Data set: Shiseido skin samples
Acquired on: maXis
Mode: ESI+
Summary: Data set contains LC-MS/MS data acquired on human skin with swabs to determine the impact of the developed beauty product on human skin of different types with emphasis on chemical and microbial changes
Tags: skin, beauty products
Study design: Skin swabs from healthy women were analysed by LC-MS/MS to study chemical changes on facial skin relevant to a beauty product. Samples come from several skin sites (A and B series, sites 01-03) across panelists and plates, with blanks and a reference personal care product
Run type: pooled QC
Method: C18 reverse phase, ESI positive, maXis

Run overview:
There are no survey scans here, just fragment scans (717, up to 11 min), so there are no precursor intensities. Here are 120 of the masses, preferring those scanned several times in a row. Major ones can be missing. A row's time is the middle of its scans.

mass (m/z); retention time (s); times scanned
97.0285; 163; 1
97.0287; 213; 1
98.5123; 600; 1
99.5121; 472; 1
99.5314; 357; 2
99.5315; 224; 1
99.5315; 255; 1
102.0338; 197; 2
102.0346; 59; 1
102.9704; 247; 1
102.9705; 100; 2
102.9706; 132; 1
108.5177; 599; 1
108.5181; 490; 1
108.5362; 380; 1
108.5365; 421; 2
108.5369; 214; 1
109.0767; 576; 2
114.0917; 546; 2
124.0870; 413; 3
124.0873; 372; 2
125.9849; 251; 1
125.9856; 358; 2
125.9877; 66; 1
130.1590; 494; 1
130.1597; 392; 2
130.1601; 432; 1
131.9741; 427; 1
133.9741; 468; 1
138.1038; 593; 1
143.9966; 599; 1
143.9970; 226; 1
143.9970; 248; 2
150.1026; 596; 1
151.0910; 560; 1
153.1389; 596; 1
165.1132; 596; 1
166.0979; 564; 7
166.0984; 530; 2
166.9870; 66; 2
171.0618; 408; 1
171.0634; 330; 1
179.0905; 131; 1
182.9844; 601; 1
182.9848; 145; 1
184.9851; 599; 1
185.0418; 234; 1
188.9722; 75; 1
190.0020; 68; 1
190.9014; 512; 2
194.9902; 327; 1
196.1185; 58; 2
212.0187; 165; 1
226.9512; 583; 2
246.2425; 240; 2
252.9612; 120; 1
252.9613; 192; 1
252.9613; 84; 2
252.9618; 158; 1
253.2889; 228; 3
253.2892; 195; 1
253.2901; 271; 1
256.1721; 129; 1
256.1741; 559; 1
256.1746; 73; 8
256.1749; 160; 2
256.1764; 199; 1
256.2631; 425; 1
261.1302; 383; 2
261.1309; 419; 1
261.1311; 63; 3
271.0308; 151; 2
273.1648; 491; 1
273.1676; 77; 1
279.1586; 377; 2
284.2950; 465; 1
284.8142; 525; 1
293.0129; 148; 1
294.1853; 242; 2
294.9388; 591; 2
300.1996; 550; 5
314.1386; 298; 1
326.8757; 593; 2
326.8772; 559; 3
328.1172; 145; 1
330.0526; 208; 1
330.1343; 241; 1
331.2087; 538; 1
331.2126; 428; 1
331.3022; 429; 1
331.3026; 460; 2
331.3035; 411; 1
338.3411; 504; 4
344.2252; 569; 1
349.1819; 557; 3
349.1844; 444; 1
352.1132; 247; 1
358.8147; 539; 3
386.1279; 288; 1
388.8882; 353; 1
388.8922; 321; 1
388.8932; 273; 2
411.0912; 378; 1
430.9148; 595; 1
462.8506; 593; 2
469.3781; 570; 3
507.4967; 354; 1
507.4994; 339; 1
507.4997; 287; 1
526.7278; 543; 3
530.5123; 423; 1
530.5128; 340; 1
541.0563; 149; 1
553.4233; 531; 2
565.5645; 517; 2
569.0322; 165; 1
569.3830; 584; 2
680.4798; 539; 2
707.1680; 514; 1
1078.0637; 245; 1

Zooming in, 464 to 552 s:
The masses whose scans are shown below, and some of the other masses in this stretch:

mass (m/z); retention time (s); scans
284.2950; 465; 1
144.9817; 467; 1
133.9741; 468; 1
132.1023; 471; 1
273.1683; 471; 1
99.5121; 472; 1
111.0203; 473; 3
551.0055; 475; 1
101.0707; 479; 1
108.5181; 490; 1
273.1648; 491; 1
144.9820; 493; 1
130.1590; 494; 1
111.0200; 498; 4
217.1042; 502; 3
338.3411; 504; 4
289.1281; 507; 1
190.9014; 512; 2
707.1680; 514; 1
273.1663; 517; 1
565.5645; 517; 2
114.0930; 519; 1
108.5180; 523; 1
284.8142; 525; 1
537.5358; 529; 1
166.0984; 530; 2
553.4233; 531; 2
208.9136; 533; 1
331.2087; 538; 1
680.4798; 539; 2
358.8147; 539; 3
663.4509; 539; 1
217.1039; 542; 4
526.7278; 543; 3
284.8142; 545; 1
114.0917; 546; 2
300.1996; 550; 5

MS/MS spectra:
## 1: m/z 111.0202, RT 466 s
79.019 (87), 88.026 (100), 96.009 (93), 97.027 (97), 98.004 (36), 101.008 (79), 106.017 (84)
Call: Ion formula probably C2H8O3P+. This scan alone may not settle the call. Much of the strong signal is not assigned to this ion.

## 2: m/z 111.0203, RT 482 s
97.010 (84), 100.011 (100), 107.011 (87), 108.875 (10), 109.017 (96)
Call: Ion formula probably C2H8O3P+. Much of the strong signal is not assigned to this ion.

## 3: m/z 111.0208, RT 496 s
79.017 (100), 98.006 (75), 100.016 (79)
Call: Ion formula probably C2H8O3P+. This scan alone may not settle the call. Much of the strong signal is not assigned to this ion.

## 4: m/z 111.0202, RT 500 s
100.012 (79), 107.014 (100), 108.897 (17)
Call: Ion formula probably C2H8O3P+. This scan alone may not settle the call. Much of the strong signal is not assigned to this ion.

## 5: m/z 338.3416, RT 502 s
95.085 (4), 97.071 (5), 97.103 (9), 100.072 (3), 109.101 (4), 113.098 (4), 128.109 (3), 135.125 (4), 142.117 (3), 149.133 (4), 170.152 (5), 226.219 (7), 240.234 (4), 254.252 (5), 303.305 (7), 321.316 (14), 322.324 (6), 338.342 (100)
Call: Probably FA 22:1 amide, C22H43NO, as [M+H]+.
Peak assignments: 95.085 C7H11+; 97.103 C7H13+; 109.101 C8H13+; 113.098 C7H13O+; 149.133 C11H17+; 226.219 C14H28NO+; 240.234 C15H30NO+ (C7H14 lost); 303.305 C22H39+ (H2O + NH3 lost); 321.316 C22H41O+ (NH3 lost); 338.342 C22H44NO+ (precursor)

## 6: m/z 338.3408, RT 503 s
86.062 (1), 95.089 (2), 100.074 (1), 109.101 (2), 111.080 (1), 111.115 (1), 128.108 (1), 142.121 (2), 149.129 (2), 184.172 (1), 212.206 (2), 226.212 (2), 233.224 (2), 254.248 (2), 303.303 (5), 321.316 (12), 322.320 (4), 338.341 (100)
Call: Probably FA 22:1 amide, C22H43NO, as [M+H]+.
Peak assignments: 109.101 C8H13+; 111.080 C7H11O+; 111.115 C8H15+; 128.108 C7H14NO+; 254.248 C16H32NO+ (C6H12 lost); 303.303 C22H39+ (H2O + NH3 lost); 321.316 C22H41O+ (NH3 lost); 338.341 C22H44NO+ (precursor)

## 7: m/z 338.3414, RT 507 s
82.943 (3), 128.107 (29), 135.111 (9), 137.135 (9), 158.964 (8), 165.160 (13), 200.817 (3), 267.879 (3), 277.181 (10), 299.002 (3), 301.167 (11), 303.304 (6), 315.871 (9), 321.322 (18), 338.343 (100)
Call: Composition C22H44NO+; not identified further. This scan alone may not settle the call.

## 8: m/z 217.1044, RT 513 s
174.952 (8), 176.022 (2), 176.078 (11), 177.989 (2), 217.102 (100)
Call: Likely inorganic or metal-containing ion. This scan alone may not settle the call.

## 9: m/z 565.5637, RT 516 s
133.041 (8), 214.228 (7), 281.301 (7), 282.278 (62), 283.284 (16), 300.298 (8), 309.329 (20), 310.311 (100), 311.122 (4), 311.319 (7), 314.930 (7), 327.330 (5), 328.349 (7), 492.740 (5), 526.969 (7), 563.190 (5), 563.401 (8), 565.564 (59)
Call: Tentatively N-[2-(hexadecanoylamino)ethyl]octadecanamide, CCCCCCCCCCCCCCCCCC(=O)NCCNC(=O)CCCCCCCCCCCCCCC or a related isomer (C36H72N2O2, [M+H]+).
Peak assignments: 282.278 C18H36NO+; 309.329 C20H41N2+; 310.311 C20H40NO+; 565.564 C36H73N2O2+ (precursor)

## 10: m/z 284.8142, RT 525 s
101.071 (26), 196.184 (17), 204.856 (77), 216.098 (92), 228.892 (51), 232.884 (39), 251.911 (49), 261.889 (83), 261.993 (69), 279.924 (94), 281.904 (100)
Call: Losses from the precursor: SO3 to 204.856.

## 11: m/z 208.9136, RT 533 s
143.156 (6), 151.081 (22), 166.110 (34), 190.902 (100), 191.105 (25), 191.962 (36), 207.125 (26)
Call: Losses from the precursor: H2O to 190.902.

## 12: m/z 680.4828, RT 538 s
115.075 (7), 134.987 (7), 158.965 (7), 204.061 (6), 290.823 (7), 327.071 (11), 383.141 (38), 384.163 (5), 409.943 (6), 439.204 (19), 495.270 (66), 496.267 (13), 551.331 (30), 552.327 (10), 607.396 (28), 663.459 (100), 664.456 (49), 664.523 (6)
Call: Ion formula probably C42H67NO4P+. Likely class: Organic phosphoric acids and derivatives.
Peak assignments: 383.141 C22H24O4P+; 439.204 C26H32O4P+; 495.270 C30H40O4P+; 496.267 C29H39NO4P+; 551.331 C34H48O4P+; 552.327 C33H47NO4P+; 607.396 C38H56O4P+ (C4H11N lost); 663.459 C42H64O4P+ (NH3 lost); 664.456 C41H63NO4P+ (CH4 lost)

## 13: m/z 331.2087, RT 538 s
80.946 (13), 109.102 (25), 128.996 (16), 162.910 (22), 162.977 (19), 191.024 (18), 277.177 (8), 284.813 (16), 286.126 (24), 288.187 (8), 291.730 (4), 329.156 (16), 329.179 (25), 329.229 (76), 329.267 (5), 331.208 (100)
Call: Losses from the precursor: 3 H2O to 277.177. Low-mass fragments fit 109.102 C8H13+.

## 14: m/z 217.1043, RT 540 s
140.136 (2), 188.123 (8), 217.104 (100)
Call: Likely inorganic or metal-containing ion. This scan alone may not settle the call.

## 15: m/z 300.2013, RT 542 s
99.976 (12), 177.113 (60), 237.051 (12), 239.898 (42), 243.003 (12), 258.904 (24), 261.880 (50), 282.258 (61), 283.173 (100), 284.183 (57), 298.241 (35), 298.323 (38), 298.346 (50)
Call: Ion formula probably C12H30NO7+. This scan alone may not settle the call. Much of the strong signal is not assigned to this ion.

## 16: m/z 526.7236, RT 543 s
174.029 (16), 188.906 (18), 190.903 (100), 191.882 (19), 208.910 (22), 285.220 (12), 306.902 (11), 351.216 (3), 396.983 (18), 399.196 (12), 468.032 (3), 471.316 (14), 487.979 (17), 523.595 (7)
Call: Likely inorganic or metal-containing ion. This scan alone may not settle the call.

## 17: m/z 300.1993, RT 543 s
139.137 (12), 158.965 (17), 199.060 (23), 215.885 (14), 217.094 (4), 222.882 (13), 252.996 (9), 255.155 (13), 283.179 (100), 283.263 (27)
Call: Ion formula probably C19H26NO2+. This scan alone may not settle the call. Much of the strong signal is not assigned to this ion.

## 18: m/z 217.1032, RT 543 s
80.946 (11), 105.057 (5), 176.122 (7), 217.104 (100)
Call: Likely inorganic or metal-containing ion. This scan alone may not settle the call.

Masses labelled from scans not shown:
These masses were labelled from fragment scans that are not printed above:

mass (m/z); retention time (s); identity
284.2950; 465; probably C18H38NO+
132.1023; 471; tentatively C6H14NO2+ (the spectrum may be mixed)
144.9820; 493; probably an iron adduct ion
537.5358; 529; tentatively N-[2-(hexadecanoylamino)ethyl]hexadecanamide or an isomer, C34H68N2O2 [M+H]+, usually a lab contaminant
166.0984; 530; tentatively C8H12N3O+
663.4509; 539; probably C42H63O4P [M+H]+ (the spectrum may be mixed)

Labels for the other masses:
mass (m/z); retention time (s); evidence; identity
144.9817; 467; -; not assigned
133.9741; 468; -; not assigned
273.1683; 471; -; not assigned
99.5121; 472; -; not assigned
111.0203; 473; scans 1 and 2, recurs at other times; tentatively C2H8O3P+ (the spectrum may be mixed) (perhaps background, or a peak's tail)
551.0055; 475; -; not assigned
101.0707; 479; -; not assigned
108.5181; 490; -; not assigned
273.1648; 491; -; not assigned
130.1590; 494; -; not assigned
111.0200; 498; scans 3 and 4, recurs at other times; tentatively C2H8O3P+ (the spectrum may be mixed) (perhaps background, or a peak's tail)
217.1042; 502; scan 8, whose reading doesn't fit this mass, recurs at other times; not assigned (perhaps background, or a peak's tail)
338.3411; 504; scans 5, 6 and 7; likely FA 22:1 amide, C22H43NO [M+H]+, usually a lab contaminant
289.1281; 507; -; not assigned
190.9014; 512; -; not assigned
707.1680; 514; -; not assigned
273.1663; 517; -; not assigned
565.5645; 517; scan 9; tentatively N-[2-(hexadecanoylamino)ethyl]octadecanamide or an isomer, C36H72N2O2 [M+H]+, usually a lab contaminant
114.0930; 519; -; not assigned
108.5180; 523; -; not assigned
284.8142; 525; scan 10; not assigned
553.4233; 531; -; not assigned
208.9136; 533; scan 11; not assigned
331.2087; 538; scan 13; not assigned
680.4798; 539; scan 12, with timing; probably [M+NH4]+ of the molecule that gives 663.4509 (C42H63O4P)
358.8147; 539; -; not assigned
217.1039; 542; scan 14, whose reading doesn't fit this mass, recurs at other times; not assigned (perhaps background, or a peak's tail)
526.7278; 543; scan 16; probably an inorganic or metal-containing ion
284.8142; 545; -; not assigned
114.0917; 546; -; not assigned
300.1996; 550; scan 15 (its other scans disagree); tentatively C12H30NO7+ (the spectrum may be mixed)

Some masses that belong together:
- At 539 s, 2 masses probably come from one molecule, C42H63O4P: 663.4509 [M+H]+ and 680.4798 [M+NH4]+.